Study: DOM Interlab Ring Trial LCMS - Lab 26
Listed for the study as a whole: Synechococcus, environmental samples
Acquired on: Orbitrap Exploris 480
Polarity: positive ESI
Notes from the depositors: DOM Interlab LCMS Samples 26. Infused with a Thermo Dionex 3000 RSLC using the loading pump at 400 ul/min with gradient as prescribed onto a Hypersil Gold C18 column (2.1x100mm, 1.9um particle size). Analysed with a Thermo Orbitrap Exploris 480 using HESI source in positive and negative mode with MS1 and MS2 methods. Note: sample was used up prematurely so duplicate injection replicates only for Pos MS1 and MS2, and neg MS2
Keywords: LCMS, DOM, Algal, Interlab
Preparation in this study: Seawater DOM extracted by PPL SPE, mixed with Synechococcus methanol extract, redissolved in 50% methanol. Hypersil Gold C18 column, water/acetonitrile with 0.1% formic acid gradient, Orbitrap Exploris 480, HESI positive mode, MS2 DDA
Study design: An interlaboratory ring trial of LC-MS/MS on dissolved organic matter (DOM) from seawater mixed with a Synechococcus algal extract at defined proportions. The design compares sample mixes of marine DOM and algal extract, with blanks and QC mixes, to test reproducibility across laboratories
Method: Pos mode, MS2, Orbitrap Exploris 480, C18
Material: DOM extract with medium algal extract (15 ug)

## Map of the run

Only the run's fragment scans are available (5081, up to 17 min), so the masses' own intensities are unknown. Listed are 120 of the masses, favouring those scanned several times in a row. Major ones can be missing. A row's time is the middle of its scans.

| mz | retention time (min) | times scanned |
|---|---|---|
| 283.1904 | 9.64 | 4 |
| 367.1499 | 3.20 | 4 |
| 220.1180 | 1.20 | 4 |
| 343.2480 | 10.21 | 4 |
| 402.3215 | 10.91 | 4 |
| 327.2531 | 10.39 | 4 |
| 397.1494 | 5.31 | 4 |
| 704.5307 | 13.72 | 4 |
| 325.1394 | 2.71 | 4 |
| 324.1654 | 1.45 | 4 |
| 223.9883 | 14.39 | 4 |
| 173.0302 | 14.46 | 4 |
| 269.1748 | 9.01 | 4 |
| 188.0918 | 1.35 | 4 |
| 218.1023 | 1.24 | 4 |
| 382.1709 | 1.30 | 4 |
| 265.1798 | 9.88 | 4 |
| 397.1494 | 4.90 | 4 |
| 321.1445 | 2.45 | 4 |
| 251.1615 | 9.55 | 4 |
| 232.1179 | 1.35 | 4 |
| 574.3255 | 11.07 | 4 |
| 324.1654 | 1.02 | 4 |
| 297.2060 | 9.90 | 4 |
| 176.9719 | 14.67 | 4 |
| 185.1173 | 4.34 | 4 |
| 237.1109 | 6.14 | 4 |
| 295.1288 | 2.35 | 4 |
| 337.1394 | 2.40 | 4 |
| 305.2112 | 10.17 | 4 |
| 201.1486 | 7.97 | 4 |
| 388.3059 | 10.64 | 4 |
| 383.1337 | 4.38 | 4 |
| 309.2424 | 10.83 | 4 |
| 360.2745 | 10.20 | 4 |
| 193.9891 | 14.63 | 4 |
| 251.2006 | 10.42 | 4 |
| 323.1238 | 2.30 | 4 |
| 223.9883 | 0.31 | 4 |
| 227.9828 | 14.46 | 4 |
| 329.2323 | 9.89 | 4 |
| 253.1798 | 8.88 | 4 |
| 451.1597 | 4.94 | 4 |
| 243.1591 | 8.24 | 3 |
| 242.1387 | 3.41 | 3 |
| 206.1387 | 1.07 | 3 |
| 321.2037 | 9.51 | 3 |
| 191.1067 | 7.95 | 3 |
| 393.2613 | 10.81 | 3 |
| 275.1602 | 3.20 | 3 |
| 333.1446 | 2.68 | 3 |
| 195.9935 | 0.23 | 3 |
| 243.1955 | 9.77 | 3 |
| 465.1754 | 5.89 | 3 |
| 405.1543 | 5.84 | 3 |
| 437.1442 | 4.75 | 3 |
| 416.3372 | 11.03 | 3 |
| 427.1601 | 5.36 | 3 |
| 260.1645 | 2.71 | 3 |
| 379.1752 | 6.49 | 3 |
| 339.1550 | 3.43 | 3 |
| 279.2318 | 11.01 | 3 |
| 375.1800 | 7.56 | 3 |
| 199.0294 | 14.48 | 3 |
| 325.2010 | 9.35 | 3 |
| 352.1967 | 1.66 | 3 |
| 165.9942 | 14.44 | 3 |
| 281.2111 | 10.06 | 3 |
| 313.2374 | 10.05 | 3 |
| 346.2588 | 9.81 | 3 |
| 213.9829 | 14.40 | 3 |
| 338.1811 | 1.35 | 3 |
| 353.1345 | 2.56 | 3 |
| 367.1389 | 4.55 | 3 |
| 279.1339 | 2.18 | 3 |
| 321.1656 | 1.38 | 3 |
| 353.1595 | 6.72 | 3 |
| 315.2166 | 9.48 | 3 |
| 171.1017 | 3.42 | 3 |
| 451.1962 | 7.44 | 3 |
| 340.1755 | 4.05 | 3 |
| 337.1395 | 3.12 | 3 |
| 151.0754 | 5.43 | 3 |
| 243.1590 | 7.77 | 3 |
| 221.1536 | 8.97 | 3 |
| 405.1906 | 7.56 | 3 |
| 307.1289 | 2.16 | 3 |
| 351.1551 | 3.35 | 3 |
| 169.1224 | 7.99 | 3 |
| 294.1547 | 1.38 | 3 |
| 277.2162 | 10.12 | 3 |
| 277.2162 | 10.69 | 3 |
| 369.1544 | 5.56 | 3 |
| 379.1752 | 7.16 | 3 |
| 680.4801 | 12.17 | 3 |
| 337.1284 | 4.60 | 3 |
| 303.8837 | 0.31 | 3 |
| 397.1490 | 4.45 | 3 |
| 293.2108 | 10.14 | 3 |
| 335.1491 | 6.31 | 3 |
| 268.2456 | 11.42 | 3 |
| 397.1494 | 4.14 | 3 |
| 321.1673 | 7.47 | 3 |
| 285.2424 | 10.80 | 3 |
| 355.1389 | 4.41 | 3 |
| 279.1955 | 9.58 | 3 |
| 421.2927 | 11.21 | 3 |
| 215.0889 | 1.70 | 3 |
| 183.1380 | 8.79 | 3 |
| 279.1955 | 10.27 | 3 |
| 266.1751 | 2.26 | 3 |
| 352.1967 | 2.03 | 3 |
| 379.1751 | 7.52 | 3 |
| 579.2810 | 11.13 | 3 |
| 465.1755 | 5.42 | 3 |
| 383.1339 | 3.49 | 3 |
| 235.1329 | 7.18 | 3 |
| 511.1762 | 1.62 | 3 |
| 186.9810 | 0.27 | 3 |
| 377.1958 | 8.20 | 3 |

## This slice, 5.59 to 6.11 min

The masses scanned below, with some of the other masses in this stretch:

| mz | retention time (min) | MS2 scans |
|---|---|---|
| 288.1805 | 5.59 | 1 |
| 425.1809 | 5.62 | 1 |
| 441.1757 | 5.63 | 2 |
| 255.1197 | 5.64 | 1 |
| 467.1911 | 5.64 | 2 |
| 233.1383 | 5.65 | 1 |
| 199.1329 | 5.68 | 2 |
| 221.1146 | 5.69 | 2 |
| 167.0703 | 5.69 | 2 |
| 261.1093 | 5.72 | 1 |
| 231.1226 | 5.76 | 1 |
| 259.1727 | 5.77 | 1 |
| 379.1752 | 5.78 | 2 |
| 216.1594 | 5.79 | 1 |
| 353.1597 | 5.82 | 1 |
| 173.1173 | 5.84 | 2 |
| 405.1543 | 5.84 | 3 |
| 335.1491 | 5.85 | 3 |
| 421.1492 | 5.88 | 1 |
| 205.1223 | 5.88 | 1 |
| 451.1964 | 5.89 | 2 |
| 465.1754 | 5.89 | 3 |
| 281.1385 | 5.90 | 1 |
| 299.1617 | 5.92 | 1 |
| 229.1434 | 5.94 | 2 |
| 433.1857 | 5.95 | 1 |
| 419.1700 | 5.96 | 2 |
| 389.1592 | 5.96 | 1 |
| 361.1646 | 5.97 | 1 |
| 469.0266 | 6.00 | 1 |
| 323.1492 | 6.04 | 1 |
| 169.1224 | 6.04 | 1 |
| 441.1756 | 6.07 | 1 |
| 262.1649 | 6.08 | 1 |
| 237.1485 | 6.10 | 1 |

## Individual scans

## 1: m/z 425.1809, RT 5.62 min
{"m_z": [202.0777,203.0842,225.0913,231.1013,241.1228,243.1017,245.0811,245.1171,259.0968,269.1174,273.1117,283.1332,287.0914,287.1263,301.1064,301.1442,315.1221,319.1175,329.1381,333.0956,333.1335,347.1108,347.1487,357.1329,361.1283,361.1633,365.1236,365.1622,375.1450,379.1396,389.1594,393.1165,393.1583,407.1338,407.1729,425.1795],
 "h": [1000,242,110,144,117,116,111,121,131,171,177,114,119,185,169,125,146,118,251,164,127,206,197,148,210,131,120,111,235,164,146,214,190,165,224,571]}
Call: Likely formula C21H28O9 ([M+H]+, ion C21H29O9+).
Peaks:
  225.0913 C15H13O2+
  231.1013 C14H15O3+
  241.1228 C16H17O2+
  243.1017 C15H15O3+
  245.0811 C14H13O4+
  245.1171 C15H17O3+
  259.0968 C15H15O4+
  273.1117 C16H17O4+
  283.1332 C18H19O3+
  301.1442 C18H21O4+
  315.1221 C18H19O5+
  319.1175 C17H19O6+
  329.1381 C19H21O5+
  333.1335 C18H21O6+ (loss of C3H8O3)
  347.1487 C19H23O6+ (loss of C2H6O3)
  357.1329 C20H21O6+
  361.1283 C19H21O7+
  365.1236 C18H21O8+ (loss of C3H8O)
  379.1396 C19H23O8+ (loss of C2H6O)
  389.1594 C21H25O7+ (loss of 2 H2O)
  425.1795 C21H29O9+ precursor

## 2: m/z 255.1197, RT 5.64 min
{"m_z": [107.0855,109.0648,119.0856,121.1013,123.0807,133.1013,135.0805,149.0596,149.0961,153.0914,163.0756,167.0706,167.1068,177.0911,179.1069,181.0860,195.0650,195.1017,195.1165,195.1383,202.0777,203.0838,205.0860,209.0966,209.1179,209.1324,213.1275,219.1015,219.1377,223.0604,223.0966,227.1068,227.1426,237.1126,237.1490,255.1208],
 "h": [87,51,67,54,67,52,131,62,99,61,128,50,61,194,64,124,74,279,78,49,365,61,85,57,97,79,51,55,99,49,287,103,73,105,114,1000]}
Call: Ion formula probably C11H20NaO5+. Another ion of the same compound would help confirm this.

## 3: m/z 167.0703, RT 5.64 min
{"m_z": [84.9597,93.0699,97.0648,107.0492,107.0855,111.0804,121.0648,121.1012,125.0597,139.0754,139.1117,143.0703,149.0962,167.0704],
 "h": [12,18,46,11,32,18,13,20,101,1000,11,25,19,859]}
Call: Composition C9H11O3+; not identified further. This scan alone may not settle the call.
Peaks:
  97.0648 C6H9O+ (loss of C3H2O2)
  125.0597 C7H9O2+ (loss of C2H2O)
  139.0754 C8H11O2+ (loss of CO)
  167.0704 C9H11O3+ precursor

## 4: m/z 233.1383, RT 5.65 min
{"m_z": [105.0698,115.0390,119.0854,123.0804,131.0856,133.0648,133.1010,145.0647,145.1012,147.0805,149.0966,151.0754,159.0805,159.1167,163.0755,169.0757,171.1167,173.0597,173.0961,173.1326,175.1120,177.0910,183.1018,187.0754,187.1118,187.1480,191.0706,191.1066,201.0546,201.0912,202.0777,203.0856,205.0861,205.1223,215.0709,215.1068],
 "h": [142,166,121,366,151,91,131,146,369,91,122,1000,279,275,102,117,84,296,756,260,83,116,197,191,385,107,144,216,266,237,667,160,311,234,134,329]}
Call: Composition C11H21O5+; not identified further. Another ion of the same compound would help confirm this.

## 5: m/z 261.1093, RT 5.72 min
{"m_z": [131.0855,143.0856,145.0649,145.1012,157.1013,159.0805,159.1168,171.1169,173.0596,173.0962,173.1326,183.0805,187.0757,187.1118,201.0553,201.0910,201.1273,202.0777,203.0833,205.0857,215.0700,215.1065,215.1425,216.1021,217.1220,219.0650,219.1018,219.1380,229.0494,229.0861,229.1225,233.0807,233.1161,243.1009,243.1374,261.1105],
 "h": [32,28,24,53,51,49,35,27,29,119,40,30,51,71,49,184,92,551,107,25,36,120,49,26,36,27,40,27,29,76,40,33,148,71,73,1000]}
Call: By mass alone: 159.1168 C12H15+, 145.1012 C11H13+, 131.0855 C10H11+.

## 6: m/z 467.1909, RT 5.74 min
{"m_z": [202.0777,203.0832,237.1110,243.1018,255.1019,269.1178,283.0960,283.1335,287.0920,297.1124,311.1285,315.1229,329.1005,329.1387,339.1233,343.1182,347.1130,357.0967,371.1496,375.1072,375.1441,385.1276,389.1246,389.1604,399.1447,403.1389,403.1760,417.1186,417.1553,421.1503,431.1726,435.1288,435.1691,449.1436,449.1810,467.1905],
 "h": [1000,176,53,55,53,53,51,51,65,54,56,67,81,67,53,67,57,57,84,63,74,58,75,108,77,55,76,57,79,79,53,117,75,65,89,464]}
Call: Ion formula probably C23H31O10+.
Peaks:
  243.1018 C15H15O3+
  255.1019 C16H15O3+
  269.1178 C17H17O3+
  283.1335 C18H19O3+
  287.0920 C16H15O5+
  315.1229 C18H19O5+
  329.1387 C19H21O5+
  339.1233 C20H19O5+
  347.1130 C18H19O7+
  371.1496 C21H23O6+
  375.1441 C20H23O7+ (loss of C3H8O3)
  385.1276 C21H21O7+
  389.1604 C21H25O7+ (loss of C2H6O3)
  399.1447 C22H23O7+
  403.1389 C21H23O8+
  403.1760 C22H27O7+ (loss of CH2O2 + H2O)
  417.1553 C22H25O8+
  421.1503 C21H25O9+ (loss of C2H6O)
  449.1810 C23H29O9+ (loss of H2O)
  467.1905 C23H31O10+ precursor

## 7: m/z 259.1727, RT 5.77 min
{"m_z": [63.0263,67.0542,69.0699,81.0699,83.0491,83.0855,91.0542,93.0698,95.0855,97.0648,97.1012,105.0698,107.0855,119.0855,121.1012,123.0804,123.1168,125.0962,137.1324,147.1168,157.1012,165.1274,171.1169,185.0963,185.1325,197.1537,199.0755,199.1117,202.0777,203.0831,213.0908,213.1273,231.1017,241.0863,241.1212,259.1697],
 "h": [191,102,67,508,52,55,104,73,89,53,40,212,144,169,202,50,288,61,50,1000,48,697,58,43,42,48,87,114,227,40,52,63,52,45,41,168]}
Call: By mass alone: 137.1324 C10H17+, 125.0962 C8H13O+, 123.1168 C9H15+, 97.0648 C6H9O+, 95.0855 C7H11+, 83.0855 C6H11+, 83.0491 C5H7O+, 81.0699 C6H9+, 69.0699 C5H9+, 67.0542 C5H7+. Ranked ion formulas (unconfirmed): C14H27O2S+ 0.32.

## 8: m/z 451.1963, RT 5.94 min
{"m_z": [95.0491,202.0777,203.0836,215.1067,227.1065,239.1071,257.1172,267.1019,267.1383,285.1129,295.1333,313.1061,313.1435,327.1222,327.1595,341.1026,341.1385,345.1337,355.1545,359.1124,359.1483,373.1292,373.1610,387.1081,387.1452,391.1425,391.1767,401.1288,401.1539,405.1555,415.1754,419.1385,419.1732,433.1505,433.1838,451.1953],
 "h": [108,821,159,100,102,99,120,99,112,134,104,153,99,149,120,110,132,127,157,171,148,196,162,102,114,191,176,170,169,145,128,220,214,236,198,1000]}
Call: Ion formula probably C23H31O9+. Another ion of the same compound would help confirm this.
Peaks:
  95.0491 C6H7O+
  215.1067 C14H15O2+
  227.1065 C15H15O2+
  239.1071 C16H15O2+
  257.1172 C16H17O3+
  267.1383 C18H19O2+
  285.1129 C17H17O4+
  313.1435 C19H21O4+
  327.1595 C20H23O4+
  341.1385 C20H21O5+
  345.1337 C19H21O6+
  355.1545 C21H23O5+
  359.1483 C20H23O6+ (loss of C3H8O3)
  373.1292 C20H21O7+
  405.1555 C21H25O8+ (loss of C2H6O)
  415.1754 C23H27O7+ (loss of 2 H2O)
  451.1953 C23H31O9+ precursor

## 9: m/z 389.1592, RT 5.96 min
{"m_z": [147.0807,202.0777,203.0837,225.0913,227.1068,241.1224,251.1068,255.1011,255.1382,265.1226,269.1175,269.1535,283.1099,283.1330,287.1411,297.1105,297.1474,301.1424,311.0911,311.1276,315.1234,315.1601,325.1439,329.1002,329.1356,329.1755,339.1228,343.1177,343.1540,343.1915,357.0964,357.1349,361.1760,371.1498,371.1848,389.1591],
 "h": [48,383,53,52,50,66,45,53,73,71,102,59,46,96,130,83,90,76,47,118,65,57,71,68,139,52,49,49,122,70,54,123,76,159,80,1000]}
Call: Likely formula C21H24O7 ([M+H]+, ion C21H25O7+).
Peaks:
  147.0807 C10H11O+
  225.0913 C15H13O2+
  227.1068 C15H15O2+
  241.1224 C16H17O2+
  251.1068 C17H15O2+
  255.1011 C16H15O3+
  255.1382 C17H19O2+
  265.1226 C18H17O2+
  269.1175 C17H17O3+
  269.1535 C18H21O2+
  283.1330 C18H19O3+
  301.1424 C18H21O4+ (loss of C3H4O3)
  311.0911 C18H15O5+
  311.1276 C19H19O4+ (loss of C2H6O3)
  315.1234 C18H19O5+ (loss of C3H6O2)
  325.1439 C20H21O4+ (loss of CH2O2 + H2O)
  339.1228 C20H19O5+
  343.1177 C19H19O6+ (loss of C2H6O)
  343.1540 C20H23O5+ (loss of CH2O2)
  371.1498 C21H23O6+ (loss of H2O)
  389.1591 C21H25O7+ precursor

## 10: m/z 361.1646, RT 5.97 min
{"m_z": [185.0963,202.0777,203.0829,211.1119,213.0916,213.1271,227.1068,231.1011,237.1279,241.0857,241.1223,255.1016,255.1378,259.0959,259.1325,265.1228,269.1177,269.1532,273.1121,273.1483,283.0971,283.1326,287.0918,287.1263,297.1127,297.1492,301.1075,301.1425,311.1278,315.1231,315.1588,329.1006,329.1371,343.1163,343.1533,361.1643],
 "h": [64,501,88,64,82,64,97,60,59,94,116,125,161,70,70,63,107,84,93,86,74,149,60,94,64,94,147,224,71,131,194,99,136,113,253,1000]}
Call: Likely formula C20H24O6 ([M+H]+, ion C20H25O6+).
Peaks:
  185.0963 C13H13O+
  211.1119 C15H15O+
  213.0916 C14H13O2+
  213.1271 C15H17O+
  227.1068 C15H15O2+
  231.1011 C14H15O3+
  237.1279 C17H17O+
  241.0857 C15H13O3+
  241.1223 C16H17O2+
  255.1016 C16H15O3+
  255.1378 C17H19O2+
  259.0959 C15H15O4+
  259.1325 C16H19O3+
  265.1228 C18H17O2+
  269.1177 C17H17O3+ (loss of C3H8O3)
  269.1532 C18H21O2+ (loss of C2H4O4)
  273.1121 C16H17O4+ (loss of C4H8O2)
  273.1483 C17H21O3+ (loss of C3H4O3)
  283.0971 C17H15O4+
  283.1326 C18H19O3+ (loss of C2H6O3)
  287.0918 C16H15O5+ (loss of C4H10O)
  297.1127 C18H17O4+
  297.1492 C19H21O3+ (loss of CH2O2 + H2O)
  301.1075 C17H17O5+ (loss of C3H8O)
  301.1425 C18H21O4+ (loss of C2H4O2)
  311.1278 C19H19O4+
  315.1231 C18H19O5+ (loss of C2H6O)
  315.1588 C19H23O4+ (loss of CH2O2)
  343.1533 C20H23O5+ (loss of H2O)
  361.1643 C20H25O6+ precursor

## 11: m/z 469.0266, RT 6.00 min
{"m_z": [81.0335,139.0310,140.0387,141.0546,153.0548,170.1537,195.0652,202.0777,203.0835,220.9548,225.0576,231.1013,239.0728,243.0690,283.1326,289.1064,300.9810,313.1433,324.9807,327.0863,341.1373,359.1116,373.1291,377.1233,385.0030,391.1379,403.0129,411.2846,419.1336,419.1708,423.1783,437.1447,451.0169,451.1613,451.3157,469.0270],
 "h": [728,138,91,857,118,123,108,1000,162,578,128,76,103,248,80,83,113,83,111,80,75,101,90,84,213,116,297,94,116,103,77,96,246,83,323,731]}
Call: Mass differences fit H2O to 451.0169. By mass alone: 170.1537 C10H20NO+, 153.0548 C8H9O3+, 141.0546 C7H9O3+, 81.0335 C5H5O+.

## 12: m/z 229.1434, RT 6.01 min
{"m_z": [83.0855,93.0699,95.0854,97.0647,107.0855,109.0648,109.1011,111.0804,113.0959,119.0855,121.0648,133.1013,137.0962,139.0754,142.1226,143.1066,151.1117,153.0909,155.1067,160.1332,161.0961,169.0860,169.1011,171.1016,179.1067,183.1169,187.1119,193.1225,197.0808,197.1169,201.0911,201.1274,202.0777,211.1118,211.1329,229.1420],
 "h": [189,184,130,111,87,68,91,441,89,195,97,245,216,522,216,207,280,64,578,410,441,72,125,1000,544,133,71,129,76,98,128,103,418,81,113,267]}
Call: Likely formula C12H20O4 ([M+H]+, ion C12H21O4+).
Peaks:
  83.0855 C6H11+
  93.0699 C7H9+
  95.0854 C7H11+
  97.0647 C6H9O+
  107.0855 C8H11+
  109.0648 C7H9O+
  109.1011 C8H13+
  111.0804 C7H11O+
  113.0959 C7H13O+
  119.0855 C9H11+
  121.0648 C8H9O+
  133.1013 C10H13+
  137.0962 C9H13O+ (loss of C3H8O3)
  139.0754 C8H11O2+ (loss of C4H10O2)
  143.1066 C8H15O2+ (loss of C4H6O2)
  151.1117 C10H15O+ (loss of C2H6O3)
  153.0909 C9H13O2+ (loss of C3H8O2)
  155.1067 C9H15O2+ (loss of C3H6O2)
  161.0961 C11H13O+
  169.0860 C9H13O3+ (loss of C3H8O)
  171.1016 C9H15O3+ (loss of C3H6O)
  179.1067 C11H15O2+
  193.1225 C12H17O2+ (loss of 2 H2O)
  197.1169 C11H17O3+ (loss of CH4O)
  211.1329 C12H19O3+ (loss of H2O)
  229.1420 C12H21O4+ precursor

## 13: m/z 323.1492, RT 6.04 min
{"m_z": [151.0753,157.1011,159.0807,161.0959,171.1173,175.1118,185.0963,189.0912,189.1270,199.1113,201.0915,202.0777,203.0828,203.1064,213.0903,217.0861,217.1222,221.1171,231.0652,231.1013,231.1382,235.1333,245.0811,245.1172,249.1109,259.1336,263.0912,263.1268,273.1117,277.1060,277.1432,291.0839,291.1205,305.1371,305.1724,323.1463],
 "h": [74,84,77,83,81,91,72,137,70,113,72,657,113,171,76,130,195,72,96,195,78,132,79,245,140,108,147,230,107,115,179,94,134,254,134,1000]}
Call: Mass differences fit CH2O2 to 277.1432, CH2O2 + H2O to 259.1336, C6H10O5 to 161.0959. By mass alone: 171.1173 C13H15+, 157.1011 C12H13+, 151.0753 C9H11O2+.

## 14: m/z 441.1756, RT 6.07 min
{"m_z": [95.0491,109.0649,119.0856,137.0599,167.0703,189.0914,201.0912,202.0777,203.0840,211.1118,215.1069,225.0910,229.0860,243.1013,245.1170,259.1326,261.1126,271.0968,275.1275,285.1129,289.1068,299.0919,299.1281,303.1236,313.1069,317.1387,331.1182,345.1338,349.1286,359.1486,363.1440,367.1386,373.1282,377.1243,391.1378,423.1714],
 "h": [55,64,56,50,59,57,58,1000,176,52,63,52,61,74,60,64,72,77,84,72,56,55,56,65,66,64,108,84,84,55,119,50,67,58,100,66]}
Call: Ion formula probably C21H29O10+.
Peaks:
  95.0491 C6H7O+
  109.0649 C7H9O+
  119.0856 C9H11+
  137.0599 C8H9O2+
  167.0703 C9H11O3+
  189.0914 C12H13O2+
  201.0912 C13H13O2+
  211.1118 C15H15O+
  215.1069 C14H15O2+
  225.0910 C15H13O2+
  229.0860 C14H13O3+
  243.1013 C15H15O3+
  245.1170 C15H17O3+
  259.1326 C16H19O3+
  261.1126 C15H17O4+
  275.1275 C16H19O4+
  289.1068 C16H17O5+
  299.1281 C18H19O4+
  303.1236 C17H19O5+
  313.1069 C18H17O5+
  317.1387 C18H21O5+
  331.1182 C18H19O6+
  345.1338 C19H21O6+
  349.1286 C18H21O7+ (loss of C3H8O3)
  359.1486 C20H23O6+
  363.1440 C19H23O7+ (loss of C2H6O3)
  367.1386 C18H23O8+ (loss of C3H6O2)
  373.1282 C20H21O7+
  391.1378 C20H23O8+

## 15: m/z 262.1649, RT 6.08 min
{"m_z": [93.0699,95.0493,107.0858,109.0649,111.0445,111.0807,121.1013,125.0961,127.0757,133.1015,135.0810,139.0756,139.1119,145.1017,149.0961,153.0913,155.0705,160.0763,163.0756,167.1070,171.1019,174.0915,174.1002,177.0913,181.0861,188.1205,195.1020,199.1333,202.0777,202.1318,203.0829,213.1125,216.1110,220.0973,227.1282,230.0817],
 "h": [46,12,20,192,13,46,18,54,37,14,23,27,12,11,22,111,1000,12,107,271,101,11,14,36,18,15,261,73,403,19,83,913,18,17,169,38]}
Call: Likely formula C12H20O5 ([M+NH4]+, ion C12H24NO5+).
Peaks:
  93.0699 C7H9+
  109.0649 C7H9O+
  111.0807 C7H11O+
  125.0961 C8H13O+
  153.0913 C9H13O2+
  163.0756 C10H11O2+
  167.1070 C10H15O2+
  171.1019 C9H15O3+ (loss of C3H9NO2)
  195.1020 C11H15O3+
  199.1333 C11H19O3+ (loss of CH5NO2)
  213.1125 C11H17O4+
  227.1282 C12H19O4+ (loss of H2O + NH3)

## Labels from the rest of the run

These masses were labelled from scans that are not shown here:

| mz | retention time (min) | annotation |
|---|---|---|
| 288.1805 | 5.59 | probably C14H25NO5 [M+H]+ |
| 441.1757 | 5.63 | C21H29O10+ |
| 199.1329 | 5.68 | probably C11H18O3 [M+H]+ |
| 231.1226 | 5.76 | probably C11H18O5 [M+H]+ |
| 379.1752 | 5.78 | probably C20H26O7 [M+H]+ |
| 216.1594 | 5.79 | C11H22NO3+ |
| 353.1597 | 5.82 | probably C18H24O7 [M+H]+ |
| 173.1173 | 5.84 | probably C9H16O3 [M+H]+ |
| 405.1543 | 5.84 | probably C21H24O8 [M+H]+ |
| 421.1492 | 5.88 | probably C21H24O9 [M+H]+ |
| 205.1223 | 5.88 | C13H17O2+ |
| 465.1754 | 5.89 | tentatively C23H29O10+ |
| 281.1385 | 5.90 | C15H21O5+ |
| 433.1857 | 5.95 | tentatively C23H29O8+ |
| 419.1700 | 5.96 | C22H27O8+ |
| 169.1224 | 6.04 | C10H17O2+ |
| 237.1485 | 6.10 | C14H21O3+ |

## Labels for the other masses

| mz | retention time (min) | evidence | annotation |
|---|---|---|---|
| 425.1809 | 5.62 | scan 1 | probably C21H28O9 [M+H]+ |
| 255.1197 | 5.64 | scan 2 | tentatively C11H20NaO5+ |
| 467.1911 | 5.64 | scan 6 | tentatively C23H31O10+ |
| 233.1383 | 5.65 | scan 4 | probably C11H21O5+ |
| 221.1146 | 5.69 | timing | probably [M+Na]+ of the molecule that gives 199.1329 (C11H18O3) |
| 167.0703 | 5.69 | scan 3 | probably C9H11O3+ |
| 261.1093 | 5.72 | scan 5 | unlabelled |
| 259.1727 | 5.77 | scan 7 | unlabelled |
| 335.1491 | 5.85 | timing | probably [M+H-H2O]+ of the molecule that gives 353.1597 (C18H24O7) |
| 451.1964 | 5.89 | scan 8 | tentatively C23H31O9+ |
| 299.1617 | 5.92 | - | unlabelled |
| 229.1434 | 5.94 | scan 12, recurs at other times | probably C12H20O4 [M+H]+ (perhaps background, or a peak's tail) |
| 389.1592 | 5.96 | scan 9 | probably C21H24O7 [M+H]+ |
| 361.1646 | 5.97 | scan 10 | probably C20H24O6 [M+H]+ |
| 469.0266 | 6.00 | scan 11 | unlabelled |
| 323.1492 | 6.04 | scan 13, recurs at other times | unlabelled (perhaps background, or a peak's tail) |
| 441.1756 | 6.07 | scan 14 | tentatively C21H29O10+ |
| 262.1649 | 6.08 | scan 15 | probably C12H20O5 [M+NH4]+ |

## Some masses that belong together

- At 5.68 min, 2 masses probably come from one molecule, C11H18O3: 199.1329 [M+H]+ and 221.1146 [M+Na]+.
- At 5.82 min, 2 masses probably come from one molecule, C18H24O7: 353.1597 [M+H]+ and 335.1491 [M+H-H2O]+.